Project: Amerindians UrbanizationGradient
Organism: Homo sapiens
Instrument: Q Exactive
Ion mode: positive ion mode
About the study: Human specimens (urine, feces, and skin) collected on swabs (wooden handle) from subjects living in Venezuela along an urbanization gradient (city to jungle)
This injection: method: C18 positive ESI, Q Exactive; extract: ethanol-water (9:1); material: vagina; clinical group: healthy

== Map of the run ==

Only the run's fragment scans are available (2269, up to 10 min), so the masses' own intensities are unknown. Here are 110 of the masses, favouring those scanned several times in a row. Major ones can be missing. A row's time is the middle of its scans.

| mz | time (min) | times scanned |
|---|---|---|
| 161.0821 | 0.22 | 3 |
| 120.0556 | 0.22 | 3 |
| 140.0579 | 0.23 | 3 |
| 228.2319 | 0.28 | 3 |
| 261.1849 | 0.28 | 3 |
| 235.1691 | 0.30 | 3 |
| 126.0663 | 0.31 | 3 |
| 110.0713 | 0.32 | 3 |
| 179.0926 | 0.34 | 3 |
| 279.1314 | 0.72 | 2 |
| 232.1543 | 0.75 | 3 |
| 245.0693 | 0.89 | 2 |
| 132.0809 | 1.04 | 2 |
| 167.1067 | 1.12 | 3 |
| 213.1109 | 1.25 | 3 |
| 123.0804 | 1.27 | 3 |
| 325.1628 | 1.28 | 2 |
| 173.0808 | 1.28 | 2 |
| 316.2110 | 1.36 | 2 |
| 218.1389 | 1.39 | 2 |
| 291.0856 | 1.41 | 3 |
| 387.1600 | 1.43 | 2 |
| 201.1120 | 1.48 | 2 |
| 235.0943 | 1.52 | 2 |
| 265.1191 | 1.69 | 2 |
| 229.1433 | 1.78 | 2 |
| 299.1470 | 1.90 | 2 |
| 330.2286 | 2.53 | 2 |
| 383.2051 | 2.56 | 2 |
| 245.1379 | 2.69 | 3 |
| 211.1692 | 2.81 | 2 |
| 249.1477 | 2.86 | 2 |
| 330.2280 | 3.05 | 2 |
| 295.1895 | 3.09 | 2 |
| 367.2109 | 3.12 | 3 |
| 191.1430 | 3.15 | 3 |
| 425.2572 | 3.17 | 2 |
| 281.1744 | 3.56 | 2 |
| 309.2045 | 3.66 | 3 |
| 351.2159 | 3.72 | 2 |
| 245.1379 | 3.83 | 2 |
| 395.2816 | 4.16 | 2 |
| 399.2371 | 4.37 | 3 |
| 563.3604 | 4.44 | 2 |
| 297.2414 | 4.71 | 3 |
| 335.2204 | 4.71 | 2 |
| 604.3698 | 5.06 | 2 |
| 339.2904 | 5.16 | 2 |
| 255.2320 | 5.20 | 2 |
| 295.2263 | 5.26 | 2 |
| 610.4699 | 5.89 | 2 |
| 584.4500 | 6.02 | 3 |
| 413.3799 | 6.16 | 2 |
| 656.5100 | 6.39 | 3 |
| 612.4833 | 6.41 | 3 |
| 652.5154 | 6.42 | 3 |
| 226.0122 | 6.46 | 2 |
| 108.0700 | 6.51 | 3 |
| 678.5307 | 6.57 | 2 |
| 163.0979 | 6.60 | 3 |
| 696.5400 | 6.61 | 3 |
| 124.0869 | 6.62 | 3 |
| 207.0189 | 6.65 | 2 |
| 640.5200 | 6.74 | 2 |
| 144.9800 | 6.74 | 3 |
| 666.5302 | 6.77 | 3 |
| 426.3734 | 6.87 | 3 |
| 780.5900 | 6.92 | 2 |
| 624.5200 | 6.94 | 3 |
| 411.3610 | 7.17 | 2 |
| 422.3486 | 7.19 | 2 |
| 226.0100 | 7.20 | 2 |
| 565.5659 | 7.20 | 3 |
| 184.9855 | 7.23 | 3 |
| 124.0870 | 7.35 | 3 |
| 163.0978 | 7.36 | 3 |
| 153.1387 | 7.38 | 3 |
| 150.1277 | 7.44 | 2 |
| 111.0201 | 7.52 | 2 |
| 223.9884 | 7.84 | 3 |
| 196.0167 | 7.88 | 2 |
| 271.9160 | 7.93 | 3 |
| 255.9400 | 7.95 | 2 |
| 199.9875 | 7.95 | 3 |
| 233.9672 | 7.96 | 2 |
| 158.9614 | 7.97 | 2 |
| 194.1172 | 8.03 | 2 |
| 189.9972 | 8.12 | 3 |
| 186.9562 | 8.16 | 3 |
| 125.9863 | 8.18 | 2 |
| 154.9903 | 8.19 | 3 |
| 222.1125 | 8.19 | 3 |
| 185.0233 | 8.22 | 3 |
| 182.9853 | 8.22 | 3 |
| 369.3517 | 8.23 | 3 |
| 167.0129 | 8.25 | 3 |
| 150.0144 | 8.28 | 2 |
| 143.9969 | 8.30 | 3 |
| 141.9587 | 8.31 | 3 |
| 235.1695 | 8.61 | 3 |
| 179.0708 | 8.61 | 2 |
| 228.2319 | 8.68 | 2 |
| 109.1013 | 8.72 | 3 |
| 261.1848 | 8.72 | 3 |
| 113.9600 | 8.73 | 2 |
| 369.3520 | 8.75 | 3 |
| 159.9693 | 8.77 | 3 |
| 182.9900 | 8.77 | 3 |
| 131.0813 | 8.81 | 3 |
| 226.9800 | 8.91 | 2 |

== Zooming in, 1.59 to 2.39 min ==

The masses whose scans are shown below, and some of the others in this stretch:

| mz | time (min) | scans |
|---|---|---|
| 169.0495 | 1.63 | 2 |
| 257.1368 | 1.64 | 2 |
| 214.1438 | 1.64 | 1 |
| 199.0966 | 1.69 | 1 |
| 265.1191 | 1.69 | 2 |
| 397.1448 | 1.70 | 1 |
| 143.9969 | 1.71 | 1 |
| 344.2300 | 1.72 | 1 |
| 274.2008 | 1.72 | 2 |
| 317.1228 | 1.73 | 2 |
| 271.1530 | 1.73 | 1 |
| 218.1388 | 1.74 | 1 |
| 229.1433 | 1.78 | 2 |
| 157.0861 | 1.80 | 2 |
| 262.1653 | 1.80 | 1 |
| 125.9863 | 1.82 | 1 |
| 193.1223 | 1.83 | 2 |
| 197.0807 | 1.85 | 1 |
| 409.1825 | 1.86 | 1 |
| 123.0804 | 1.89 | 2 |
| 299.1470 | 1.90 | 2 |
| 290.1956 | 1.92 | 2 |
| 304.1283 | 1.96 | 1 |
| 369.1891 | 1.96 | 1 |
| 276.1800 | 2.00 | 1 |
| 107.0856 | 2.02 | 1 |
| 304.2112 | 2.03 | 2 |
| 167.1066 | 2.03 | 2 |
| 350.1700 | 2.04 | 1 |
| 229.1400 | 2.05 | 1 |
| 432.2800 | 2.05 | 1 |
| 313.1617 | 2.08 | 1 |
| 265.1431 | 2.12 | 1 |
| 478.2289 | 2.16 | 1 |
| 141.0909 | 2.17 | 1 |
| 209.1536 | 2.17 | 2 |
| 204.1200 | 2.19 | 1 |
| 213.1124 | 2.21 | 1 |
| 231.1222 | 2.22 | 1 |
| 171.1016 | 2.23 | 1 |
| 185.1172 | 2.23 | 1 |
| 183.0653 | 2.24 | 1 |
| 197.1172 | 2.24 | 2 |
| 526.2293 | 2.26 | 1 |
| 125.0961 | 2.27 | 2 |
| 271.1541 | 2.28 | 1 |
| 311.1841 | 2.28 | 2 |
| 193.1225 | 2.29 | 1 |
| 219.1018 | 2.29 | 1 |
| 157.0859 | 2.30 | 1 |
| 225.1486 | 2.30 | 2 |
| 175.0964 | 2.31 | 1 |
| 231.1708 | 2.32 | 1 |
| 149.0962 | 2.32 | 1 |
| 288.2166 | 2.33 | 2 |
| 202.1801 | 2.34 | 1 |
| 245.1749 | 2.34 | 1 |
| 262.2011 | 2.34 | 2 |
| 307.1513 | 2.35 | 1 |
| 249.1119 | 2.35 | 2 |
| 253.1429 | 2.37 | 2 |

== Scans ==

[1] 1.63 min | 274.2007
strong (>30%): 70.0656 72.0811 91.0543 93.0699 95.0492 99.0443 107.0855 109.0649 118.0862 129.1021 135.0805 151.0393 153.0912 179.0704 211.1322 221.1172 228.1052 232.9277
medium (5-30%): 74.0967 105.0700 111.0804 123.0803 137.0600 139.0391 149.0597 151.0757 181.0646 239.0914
Ion formula probably C14H28NO4+. This scan alone may not settle the call.
Fragment ions:
m/z 211.1322 C12H19O3+
m/z 149.0597 C9H9O2+
m/z 139.0391 C7H7O3+
m/z 137.0600 C8H9O2+
m/z 111.0804 C7H11O+
m/z 109.0649 C7H9O+
m/z 107.0855 C8H11+
m/z 105.0700 C8H9+
m/z 99.0443 C5H7O2+
m/z 95.0492 C6H7O+
m/z 93.0699 C7H9+
m/z 91.0543 C7H7+

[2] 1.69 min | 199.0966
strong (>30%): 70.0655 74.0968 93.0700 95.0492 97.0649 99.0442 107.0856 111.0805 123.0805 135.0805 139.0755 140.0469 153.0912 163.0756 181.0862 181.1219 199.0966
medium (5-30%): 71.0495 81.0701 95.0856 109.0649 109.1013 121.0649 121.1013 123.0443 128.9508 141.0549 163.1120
Mass differences fit H2O to 181.0862, 2 H2O to 163.0756, CH2O2 to 153.0912, C2H4O2 to 139.0755. Small ions: 141.0549 C7H9O3+, 123.0443 C7H7O2+, 109.1013 C8H13+, 107.0856 C8H11+, 95.0856 C7H11+, 93.0700 C7H9+, 81.0701 C6H9+, 71.0495 C4H7O+, 70.0655 C4H8N+. Often a marker: 70.0655 (proline immonium); isomers are possible.

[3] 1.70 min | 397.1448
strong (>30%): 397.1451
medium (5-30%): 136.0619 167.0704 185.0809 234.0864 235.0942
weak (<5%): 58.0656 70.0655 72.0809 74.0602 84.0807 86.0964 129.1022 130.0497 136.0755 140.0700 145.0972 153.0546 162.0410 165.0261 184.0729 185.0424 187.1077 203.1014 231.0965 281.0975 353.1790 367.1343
Small ions: 145.0972 C6H13N2O2+, 86.0964 C5H12N+, 84.0807 C5H10N+, 74.0602 C3H8NO+, 72.0809 C4H10N+, 70.0655 C4H8N+, 58.0656 C3H8N+. Often a marker: 70.0655 (proline immonium); isomers are possible.

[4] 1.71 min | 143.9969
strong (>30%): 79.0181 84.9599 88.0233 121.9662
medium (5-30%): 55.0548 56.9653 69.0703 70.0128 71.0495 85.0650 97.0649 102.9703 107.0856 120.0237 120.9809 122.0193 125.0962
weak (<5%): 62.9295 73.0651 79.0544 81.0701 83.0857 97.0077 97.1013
Small ions: 79.0181 C5H3O+.

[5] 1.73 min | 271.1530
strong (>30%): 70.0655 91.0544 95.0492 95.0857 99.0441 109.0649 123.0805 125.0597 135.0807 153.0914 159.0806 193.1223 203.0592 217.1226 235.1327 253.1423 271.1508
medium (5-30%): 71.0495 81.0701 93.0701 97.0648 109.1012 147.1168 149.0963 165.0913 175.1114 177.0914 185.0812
Mass differences fit H2O to 253.1423, 2 H2O to 235.1327, 3 H2O to 217.1226, C6H10O5 to 109.1012. Small ions: 147.1168 C11H15+, 109.1012 C8H13+, 95.0857 C7H11+, 93.0701 C7H9+, 91.0544 C7H7+, 81.0701 C6H9+, 71.0495 C4H7O+, 70.0655 C4H8N+. Often a marker: 91.0544 (benzyl or tropylium), 70.0655 (proline immonium); isomers are possible. Tentative formulas, best first: C8H24N4O4P+ 0.20.

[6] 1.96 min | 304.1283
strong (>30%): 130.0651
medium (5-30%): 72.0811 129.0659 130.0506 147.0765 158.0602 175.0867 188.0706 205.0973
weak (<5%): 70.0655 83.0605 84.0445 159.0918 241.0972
Tentatively indol-3-ylacetylglutamine, NC(=O)CCC(NC(=O)Cc1c[nH]c2ccccc12)C(=O)O (C15H17N3O4, [M+H]+). Likely class: Carboxylic acids and derivatives.
Fragment ions:
m/z 205.0973 C11H13N2O2+
m/z 188.0706 C11H10NO2+
m/z 175.0867 C10H11N2O+
m/z 159.0918 C10H11N2+
m/z 158.0602 C10H8NO+
m/z 147.0765 C5H11N2O3+
m/z 130.0651 C9H8N+
m/z 130.0506 C5H8NO3+
m/z 129.0659 C5H9N2O2+
m/z 84.0445 C4H6NO+
m/z 72.0811 C4H10N+
m/z 70.0655 C4H8N+
Possible structures for C15H17N3O4 [M+H]+ (probability):
indol-3-ylacetylglutamine, NC(=O)CCC(NC(=O)Cc1c[nH]c2ccccc12)C(=O)O: 69%
not listed: 31%

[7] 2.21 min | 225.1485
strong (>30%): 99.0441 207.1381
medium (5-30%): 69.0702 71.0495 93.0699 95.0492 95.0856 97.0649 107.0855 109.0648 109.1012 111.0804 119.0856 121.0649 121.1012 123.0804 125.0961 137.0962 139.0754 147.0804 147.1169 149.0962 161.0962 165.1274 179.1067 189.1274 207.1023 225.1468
The ion is C13H21O3+.
Fragment ions:
m/z 225.1468 precursor
m/z 207.1381 C13H19O2+
m/z 189.1274 C13H17O+
m/z 179.1067 C11H15O2+
m/z 165.1274 C11H17O+
m/z 161.0962 C11H13O+
m/z 149.0962 C10H13O+
m/z 147.1169 C11H15+
m/z 147.0804 C10H11O+
m/z 139.0754 C8H11O2+
m/z 137.0962 C9H13O+
m/z 121.0649 C8H9O+
m/z 119.0856 C9H11+
m/z 111.0804 C7H11O+
m/z 109.1012 C8H13+
m/z 109.0648 C7H9O+
m/z 107.0855 C8H11+
m/z 99.0441 C5H7O2+
m/z 97.0649 C6H9O+
m/z 95.0856 C7H11+
m/z 95.0492 C6H7O+
m/z 93.0699 C7H9+
m/z 71.0495 C4H7O+
m/z 69.0702 C5H9+

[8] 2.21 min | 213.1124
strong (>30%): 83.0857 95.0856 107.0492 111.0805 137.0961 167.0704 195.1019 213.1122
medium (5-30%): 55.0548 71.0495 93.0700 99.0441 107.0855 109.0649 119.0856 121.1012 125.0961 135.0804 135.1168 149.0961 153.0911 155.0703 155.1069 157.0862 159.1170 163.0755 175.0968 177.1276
The ion is C11H17O4+.
Fragment ions:
m/z 213.1122 precursor
m/z 195.1019 C11H15O3+
m/z 175.0968 C8H15O4+
m/z 167.0704 C9H11O3+
m/z 163.0755 C10H11O2+
m/z 157.0862 C8H13O3+
m/z 155.1069 C9H15O2+
m/z 155.0703 C8H11O3+
m/z 153.0911 C9H13O2+
m/z 149.0961 C10H13O+
m/z 137.0961 C9H13O+
m/z 135.1168 C10H15+
m/z 119.0856 C9H11+
m/z 111.0805 C7H11O+
m/z 109.0649 C7H9O+
m/z 107.0855 C8H11+
m/z 107.0492 C7H7O+
m/z 99.0441 C5H7O2+
m/z 95.0856 C7H11+
m/z 93.0700 C7H9+
m/z 83.0857 C6H11+
m/z 71.0495 C4H7O+
m/z 55.0548 C4H7+

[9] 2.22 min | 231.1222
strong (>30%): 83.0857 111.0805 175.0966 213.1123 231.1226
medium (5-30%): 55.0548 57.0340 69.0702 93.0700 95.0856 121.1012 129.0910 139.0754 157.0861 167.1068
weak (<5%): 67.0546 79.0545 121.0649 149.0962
Level 3: related to the [M+H]+ ion of Suberyl glycine, O=C(O)CCCCCCC(=O)NCC(=O)O, with +CH -N (-0.9952 Da). (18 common, 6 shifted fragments) Ion C11H19O5+, neutral C11H18O5. The formula is firmer than the structure.
Fragment ions:
m/z 231.1226 precursor
m/z 213.1123 C11H17O4+
m/z 175.0966 C8H15O4+
m/z 167.1068 C10H15O2+
m/z 157.0861 C8H13O3+
m/z 149.0962 C10H13O+
m/z 139.0754 C8H11O2+
m/z 129.0910 C7H13O2+
m/z 121.0649 C8H9O+
m/z 111.0805 C7H11O+
m/z 95.0856 C7H11+
m/z 93.0700 C7H9+
m/z 83.0857 C6H11+
m/z 79.0545 C6H7+
m/z 69.0702 C5H9+
m/z 67.0546 C5H7+
m/z 55.0548 C4H7+

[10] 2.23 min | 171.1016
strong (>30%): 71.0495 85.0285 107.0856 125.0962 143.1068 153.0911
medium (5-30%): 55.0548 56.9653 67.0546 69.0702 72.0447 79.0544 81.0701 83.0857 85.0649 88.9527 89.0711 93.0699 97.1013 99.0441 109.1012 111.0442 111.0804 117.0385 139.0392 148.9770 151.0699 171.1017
The ion is C9H15O3+.
Fragment ions:
m/z 171.1017 precursor
m/z 153.0911 C9H13O2+
m/z 143.1068 C8H15O2+
m/z 111.0804 C7H11O+
m/z 111.0442 C6H7O2+
m/z 109.1012 C8H13+
m/z 107.0856 C8H11+
m/z 99.0441 C5H7O2+
m/z 97.1013 C7H13+
m/z 93.0699 C7H9+
m/z 85.0649 C5H9O+
m/z 85.0285 C4H5O2+
m/z 83.0857 C6H11+
m/z 81.0701 C6H9+
m/z 79.0544 C6H7+
m/z 71.0495 C4H7O+
m/z 69.0702 C5H9+
m/z 67.0546 C5H7+
m/z 55.0548 C4H7+

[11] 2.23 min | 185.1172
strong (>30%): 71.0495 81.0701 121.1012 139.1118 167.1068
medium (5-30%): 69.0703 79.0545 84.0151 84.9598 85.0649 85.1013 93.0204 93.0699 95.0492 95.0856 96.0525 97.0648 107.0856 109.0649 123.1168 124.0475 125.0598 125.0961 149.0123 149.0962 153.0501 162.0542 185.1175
The ion is C10H17O3+.
Fragment ions:
m/z 185.1175 precursor
m/z 167.1068 C10H15O2+
m/z 149.0962 C10H13O+
m/z 139.1118 C9H15O+
m/z 125.0598 C7H9O2+
m/z 123.1168 C9H15+
m/z 109.0649 C7H9O+
m/z 107.0856 C8H11+
m/z 97.0648 C6H9O+
m/z 95.0856 C7H11+
m/z 95.0492 C6H7O+
m/z 93.0699 C7H9+
m/z 85.1013 C6H13+
m/z 85.0649 C5H9O+
m/z 81.0701 C6H9+
m/z 79.0545 C6H7+
m/z 71.0495 C4H7O+
m/z 69.0703 C5H9+

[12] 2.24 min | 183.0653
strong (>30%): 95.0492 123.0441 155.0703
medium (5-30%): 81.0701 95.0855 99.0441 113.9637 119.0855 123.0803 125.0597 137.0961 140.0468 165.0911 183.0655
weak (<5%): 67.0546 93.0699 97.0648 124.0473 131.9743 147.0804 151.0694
Likely formula C9H10O4 ([M+H]+, ion C9H11O4+).
Fragment ions:
m/z 183.0655 precursor
m/z 155.0703 C8H11O3+
m/z 140.0468 C7H8O3+•
m/z 125.0597 C7H9O2+
m/z 123.0441 C7H7O2+
m/z 99.0441 C5H7O2+
m/z 97.0648 C6H9O+
m/z 95.0855 C7H11+
m/z 95.0492 C6H7O+
m/z 93.0699 C7H9+
m/z 81.0701 C6H9+
Possible structures for C9H10O4 [M+H]+ (probability):
Syringaldehyde, COc1cc(C=O)cc(OC)c1O: 28%
5-hydroxy-2,4-dimethoxybenzaldehyde, COc1cc(OC)c(C=O)cc1O: 3%
4-hydroxy-2,5-dimethoxybenzaldehyde, COc1cc(C=O)c(OC)cc1O: 3%
not listed: 66%

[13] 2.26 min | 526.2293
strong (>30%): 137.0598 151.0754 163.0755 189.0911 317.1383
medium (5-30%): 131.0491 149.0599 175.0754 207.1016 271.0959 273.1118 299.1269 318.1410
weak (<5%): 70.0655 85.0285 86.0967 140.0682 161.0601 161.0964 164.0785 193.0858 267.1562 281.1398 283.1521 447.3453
Likely formula C25H32O11 ([M+NH4]+, ion C25H36NO11+). Likely class: 2-arylbenzofuran flavonoids.
Fragment ions:
m/z 317.1383 C18H21O5+
m/z 299.1269 C18H19O4+
m/z 281.1398 C15H21O5+
m/z 273.1118 C16H17O4+
m/z 271.0959 C16H15O4+
m/z 207.1016 C12H15O3+
m/z 189.0911 C12H13O2+
m/z 175.0754 C11H11O2+
m/z 163.0755 C10H11O2+
m/z 161.0964 C11H13O+
m/z 161.0601 C10H9O2+
m/z 151.0754 C9H11O2+
m/z 149.0599 C9H9O2+
m/z 137.0598 C8H9O2+
m/z 131.0491 C9H7O+
Possible structures for C25H32O11 [M+NH4]+ (probability):
4,7'-Epoxy-3'-methoxy-4',5,9,9'-lignanetetrol 9'-glucoside, COc1cc(C2Oc3c(O)cc(CCCO)cc3C2COC2OC(CO)C(O)C(O)C2O)ccc1O: 7%
COc1cc(CCCO)cc2c1OC(c1ccc(O)c(O)c1)C2COC1OC(CO)C(O)C(O)C1O (in silico): 4%
COc1cc(C2Oc3cc(CCCO)c(OC4OC(CO)C(O)C(O)C4O)cc3C2CO)ccc1O: 4%
not listed: 85%

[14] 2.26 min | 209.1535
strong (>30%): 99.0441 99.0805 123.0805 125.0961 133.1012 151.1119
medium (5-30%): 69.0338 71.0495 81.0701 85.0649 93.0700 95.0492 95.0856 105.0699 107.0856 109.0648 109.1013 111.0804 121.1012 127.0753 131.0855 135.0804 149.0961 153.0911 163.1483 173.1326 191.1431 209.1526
The ion is C13H21O2+.
Fragment ions:
m/z 209.1526 precursor
m/z 191.1431 C13H19O+
m/z 173.1326 C13H17+
m/z 163.1483 C12H19+
m/z 153.0911 C9H13O2+
m/z 151.1119 C10H15O+
m/z 149.0961 C10H13O+
m/z 131.0855 C10H11+
m/z 127.0753 C7H11O2+
m/z 111.0804 C7H11O+
m/z 109.1013 C8H13+
m/z 109.0648 C7H9O+
m/z 107.0856 C8H11+
m/z 105.0699 C8H9+
m/z 99.0805 C6H11O+
m/z 99.0441 C5H7O2+
m/z 95.0856 C7H11+
m/z 95.0492 C6H7O+
m/z 93.0700 C7H9+
m/z 85.0649 C5H9O+
m/z 81.0701 C6H9+
m/z 71.0495 C4H7O+
m/z 69.0338 C4H5O+

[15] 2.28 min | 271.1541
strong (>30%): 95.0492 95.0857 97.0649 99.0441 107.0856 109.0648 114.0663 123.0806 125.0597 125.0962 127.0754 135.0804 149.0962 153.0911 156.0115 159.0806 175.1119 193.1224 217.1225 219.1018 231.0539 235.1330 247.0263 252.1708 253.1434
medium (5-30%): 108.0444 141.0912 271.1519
The ion is C14H23O5+. This ion alone may not settle the call.
Fragment ions:
m/z 271.1519 precursor
m/z 253.1434 C14H21O4+
m/z 235.1330 C14H19O3+
m/z 219.1018 C13H15O3+
m/z 217.1225 C14H17O2+
m/z 193.1224 C12H17O2+
m/z 175.1119 C12H15O+
m/z 159.0806 C11H11O+
m/z 153.0911 C9H13O2+
m/z 149.0962 C10H13O+
m/z 141.0912 C8H13O2+
m/z 127.0754 C7H11O2+
m/z 125.0597 C7H9O2+
m/z 109.0648 C7H9O+
m/z 107.0856 C8H11+
m/z 99.0441 C5H7O2+
m/z 97.0649 C6H9O+
m/z 95.0857 C7H11+
m/z 95.0492 C6H7O+

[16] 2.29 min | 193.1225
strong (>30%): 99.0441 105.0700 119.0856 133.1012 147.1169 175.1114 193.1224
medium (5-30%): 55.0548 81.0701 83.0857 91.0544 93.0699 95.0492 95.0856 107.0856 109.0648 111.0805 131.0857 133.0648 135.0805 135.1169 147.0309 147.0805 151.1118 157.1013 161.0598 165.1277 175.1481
The ion is C12H17O2+.
Fragment ions:
m/z 193.1224 precursor
m/z 175.1114 C12H15O+
m/z 165.1277 C11H17O+
m/z 157.1013 C12H13+
m/z 151.1118 C10H15O+
m/z 147.1169 C11H15+
m/z 147.0805 C10H11O+
m/z 135.1169 C10H15+
m/z 133.0648 C9H9O+
m/z 131.0857 C10H11+
m/z 119.0856 C9H11+
m/z 111.0805 C7H11O+
m/z 109.0648 C7H9O+
m/z 107.0856 C8H11+
m/z 105.0700 C8H9+
m/z 99.0441 C5H7O2+
m/z 95.0856 C7H11+
m/z 95.0492 C6H7O+
m/z 93.0699 C7H9+
m/z 91.0544 C7H7+
m/z 83.0857 C6H11+
m/z 81.0701 C6H9+
m/z 55.0548 C4H7+

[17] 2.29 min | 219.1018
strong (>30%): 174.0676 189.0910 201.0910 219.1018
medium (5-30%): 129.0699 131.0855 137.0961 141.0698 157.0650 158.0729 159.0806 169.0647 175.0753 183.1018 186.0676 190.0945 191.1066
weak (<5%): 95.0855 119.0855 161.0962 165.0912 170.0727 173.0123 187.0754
The ion is C13H15O3+.
Fragment ions:
m/z 219.1018 precursor
m/z 201.0910 C13H13O2+
m/z 191.1066 C12H15O2+
m/z 189.0910 C12H13O2+
m/z 175.0753 C11H11O2+
m/z 174.0676 C11H10O2+•
m/z 169.0647 C12H9O+
m/z 159.0806 C11H11O+
m/z 157.0650 C11H9O+
m/z 141.0698 C11H9+
m/z 137.0961 C9H13O+
m/z 131.0855 C10H11+
m/z 129.0699 C10H9+
m/z 119.0855 C9H11+

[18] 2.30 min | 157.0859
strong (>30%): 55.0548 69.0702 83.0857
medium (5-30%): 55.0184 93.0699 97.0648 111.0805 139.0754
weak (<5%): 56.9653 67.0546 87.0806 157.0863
The ion is C8H13O3+.
Fragment ions:
m/z 157.0863 precursor
m/z 139.0754 C8H11O2+
m/z 111.0805 C7H11O+
m/z 97.0648 C6H9O+
m/z 93.0699 C7H9+
m/z 87.0806 C5H11O+
m/z 83.0857 C6H11+
m/z 69.0702 C5H9+
m/z 55.0548 C4H7+
m/z 55.0184 C3H3O+

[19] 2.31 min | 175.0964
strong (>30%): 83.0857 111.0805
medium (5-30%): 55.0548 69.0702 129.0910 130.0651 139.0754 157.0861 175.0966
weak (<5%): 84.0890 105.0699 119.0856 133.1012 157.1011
C8H14O4, seen as [M+H]+. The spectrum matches Suberic acid, O=C(O)CCCCCCC(=O)O (MSI level 2). Compound class: Lipids and lipid-like molecules / Fatty Acyls.
Fragment ions:
m/z 175.0966 precursor
m/z 157.0861 C8H13O3+
m/z 139.0754 C8H11O2+
m/z 129.0910 C7H13O2+
m/z 111.0805 C7H11O+
m/z 83.0857 C6H11+
m/z 69.0702 C5H9+
m/z 55.0548 C4H7+

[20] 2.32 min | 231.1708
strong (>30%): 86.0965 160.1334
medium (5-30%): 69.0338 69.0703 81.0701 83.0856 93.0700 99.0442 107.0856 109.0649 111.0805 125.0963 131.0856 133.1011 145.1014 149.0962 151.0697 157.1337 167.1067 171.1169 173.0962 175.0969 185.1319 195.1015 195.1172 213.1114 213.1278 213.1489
Likely formula C11H22N2O3 ([M+H]+, ion C11H23N2O3+). Likely class: Carboxylic acids and derivatives.
Fragment ions:
m/z 167.1067 C10H15O2+
m/z 160.1334 C8H18NO2+
m/z 157.1337 C8H17N2O+
m/z 149.0962 C10H13O+
m/z 131.0856 C10H11+
m/z 111.0805 C7H11O+
m/z 109.0649 C7H9O+
m/z 107.0856 C8H11+
m/z 99.0442 C5H7O2+
m/z 93.0700 C7H9+
m/z 86.0965 C5H12N+
m/z 83.0856 C6H11+
m/z 81.0701 C6H9+
m/z 69.0703 C5H9+
m/z 69.0338 C4H5O+
Possible structures for C11H22N2O3 [M+H]+ (probability):
ethyl 2-[[(2S)-2-aminopropanoyl]amino]-3-methylpentanoate, CCOC(=O)C(NC(=O)C(C)N)C(C)CC: 14%
not listed: 86%

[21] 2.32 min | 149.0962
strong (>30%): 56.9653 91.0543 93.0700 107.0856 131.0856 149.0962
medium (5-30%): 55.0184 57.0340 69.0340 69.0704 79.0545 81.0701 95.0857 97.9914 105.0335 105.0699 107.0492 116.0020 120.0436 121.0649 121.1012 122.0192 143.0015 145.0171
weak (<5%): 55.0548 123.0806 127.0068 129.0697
The ion is C10H13O+.
Fragment ions:
m/z 149.0962 precursor
m/z 131.0856 C10H11+
m/z 121.0649 C8H9O+
m/z 107.0856 C8H11+
m/z 107.0492 C7H7O+
m/z 105.0699 C8H9+
m/z 105.0335 C7H5O+
m/z 95.0857 C7H11+
m/z 93.0700 C7H9+
m/z 91.0543 C7H7+
m/z 81.0701 C6H9+
m/z 79.0545 C6H7+
m/z 69.0704 C5H9+
m/z 69.0340 C4H5O+
m/z 57.0340 C3H5O+
m/z 55.0548 C4H7+
m/z 55.0184 C3H3O+

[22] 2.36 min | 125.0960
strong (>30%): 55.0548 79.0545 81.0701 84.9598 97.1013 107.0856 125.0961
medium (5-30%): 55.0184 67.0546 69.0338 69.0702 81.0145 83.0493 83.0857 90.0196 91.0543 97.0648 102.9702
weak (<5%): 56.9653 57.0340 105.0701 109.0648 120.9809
The ion is C8H13O+.
Fragment ions:
m/z 107.0856 C8H11+
m/z 97.1013 C7H13+
m/z 97.0648 C6H9O+
m/z 91.0543 C7H7+
m/z 83.0857 C6H11+
m/z 83.0493 C5H7O+
m/z 81.0701 C6H9+
m/z 79.0545 C6H7+
m/z 69.0702 C5H9+
m/z 69.0338 C4H5O+
m/z 67.0546 C5H7+
m/z 55.0548 C4H7+
m/z 55.0184 C3H3O+

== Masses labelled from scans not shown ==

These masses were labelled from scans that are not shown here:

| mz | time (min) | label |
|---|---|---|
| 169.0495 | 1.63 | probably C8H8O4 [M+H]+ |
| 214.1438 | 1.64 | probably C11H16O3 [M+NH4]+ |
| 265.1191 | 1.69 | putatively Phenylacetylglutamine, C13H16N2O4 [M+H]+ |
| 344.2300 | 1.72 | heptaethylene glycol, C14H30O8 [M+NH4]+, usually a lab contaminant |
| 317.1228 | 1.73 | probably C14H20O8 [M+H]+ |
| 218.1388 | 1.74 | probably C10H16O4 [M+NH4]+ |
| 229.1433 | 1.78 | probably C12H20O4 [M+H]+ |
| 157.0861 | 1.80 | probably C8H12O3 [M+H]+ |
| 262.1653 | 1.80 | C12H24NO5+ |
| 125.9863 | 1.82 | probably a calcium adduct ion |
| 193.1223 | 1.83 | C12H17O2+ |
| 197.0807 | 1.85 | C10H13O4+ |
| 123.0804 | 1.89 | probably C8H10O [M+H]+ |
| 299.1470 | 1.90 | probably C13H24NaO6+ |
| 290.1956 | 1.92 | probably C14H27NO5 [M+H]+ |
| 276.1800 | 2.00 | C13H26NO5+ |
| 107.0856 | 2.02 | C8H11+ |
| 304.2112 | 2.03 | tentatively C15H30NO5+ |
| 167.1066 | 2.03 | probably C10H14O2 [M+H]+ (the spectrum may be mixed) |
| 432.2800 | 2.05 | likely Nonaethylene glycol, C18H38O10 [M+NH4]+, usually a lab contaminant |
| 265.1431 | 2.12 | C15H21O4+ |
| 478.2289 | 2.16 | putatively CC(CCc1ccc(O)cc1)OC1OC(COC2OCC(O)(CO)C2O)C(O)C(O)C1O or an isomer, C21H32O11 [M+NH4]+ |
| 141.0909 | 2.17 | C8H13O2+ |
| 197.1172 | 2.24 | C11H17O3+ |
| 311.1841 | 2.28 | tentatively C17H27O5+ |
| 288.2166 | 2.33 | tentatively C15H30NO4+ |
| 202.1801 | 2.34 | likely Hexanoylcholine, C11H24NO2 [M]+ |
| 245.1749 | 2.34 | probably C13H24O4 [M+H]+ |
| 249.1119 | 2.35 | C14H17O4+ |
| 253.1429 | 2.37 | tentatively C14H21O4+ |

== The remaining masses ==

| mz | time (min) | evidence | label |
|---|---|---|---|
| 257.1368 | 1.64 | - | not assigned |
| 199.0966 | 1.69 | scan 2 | not assigned |
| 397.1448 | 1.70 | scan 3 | not assigned |
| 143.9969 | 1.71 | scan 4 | not assigned |
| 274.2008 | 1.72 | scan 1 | tentatively C14H28NO4+ |
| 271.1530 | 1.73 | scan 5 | not assigned |
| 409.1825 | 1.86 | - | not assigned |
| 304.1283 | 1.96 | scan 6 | tentatively indol-3-ylacetylglutamine, C15H17N3O4 [M+H]+ |
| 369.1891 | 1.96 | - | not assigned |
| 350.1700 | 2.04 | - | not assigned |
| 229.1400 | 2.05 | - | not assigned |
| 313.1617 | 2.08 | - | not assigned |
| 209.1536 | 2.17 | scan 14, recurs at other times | C13H21O2+ (perhaps background, or a peak's tail) |
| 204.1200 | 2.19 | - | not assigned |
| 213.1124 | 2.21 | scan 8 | C11H17O4+ |
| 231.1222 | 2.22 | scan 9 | probably C11H18O5 [M+H]+ |
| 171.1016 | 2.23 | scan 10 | C9H15O3+ |
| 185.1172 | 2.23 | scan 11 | C10H17O3+ |
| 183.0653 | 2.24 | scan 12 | probably C9H10O4 [M+H]+ |
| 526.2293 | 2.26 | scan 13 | probably C25H32O11 [M+NH4]+ |
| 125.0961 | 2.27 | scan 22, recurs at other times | C8H13O+ (perhaps background, or a peak's tail) |
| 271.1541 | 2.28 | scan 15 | probably C14H23O5+ |
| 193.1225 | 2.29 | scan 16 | C12H17O2+ |
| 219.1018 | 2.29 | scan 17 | C13H15O3+ |
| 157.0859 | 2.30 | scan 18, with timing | probably [M+H-H2O]+ of the molecule that gives 175.0964 (putatively Suberic acid) |
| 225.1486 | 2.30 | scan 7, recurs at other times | C13H21O3+ (perhaps background, or a peak's tail) |
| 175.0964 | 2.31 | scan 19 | putatively Suberic acid, C8H14O4 [M+H]+ |
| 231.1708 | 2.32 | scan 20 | probably C11H22N2O3 [M+H]+ |
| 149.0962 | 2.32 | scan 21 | C10H13O+ |
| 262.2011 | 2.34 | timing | probably [M+NH4]+ of the molecule that gives 245.1749 (C13H24O4) |
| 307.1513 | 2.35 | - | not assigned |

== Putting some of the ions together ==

- At 2.31 min, 2 masses probably come from one molecule, putatively Suberic acid (C8H14O4): 175.0964 [M+H]+ and 157.0859 [M+H-H2O]+.
- At 2.34 min, 2 masses probably come from one molecule, C13H24O4: 245.1749 [M+H]+ and 262.2011 [M+NH4]+.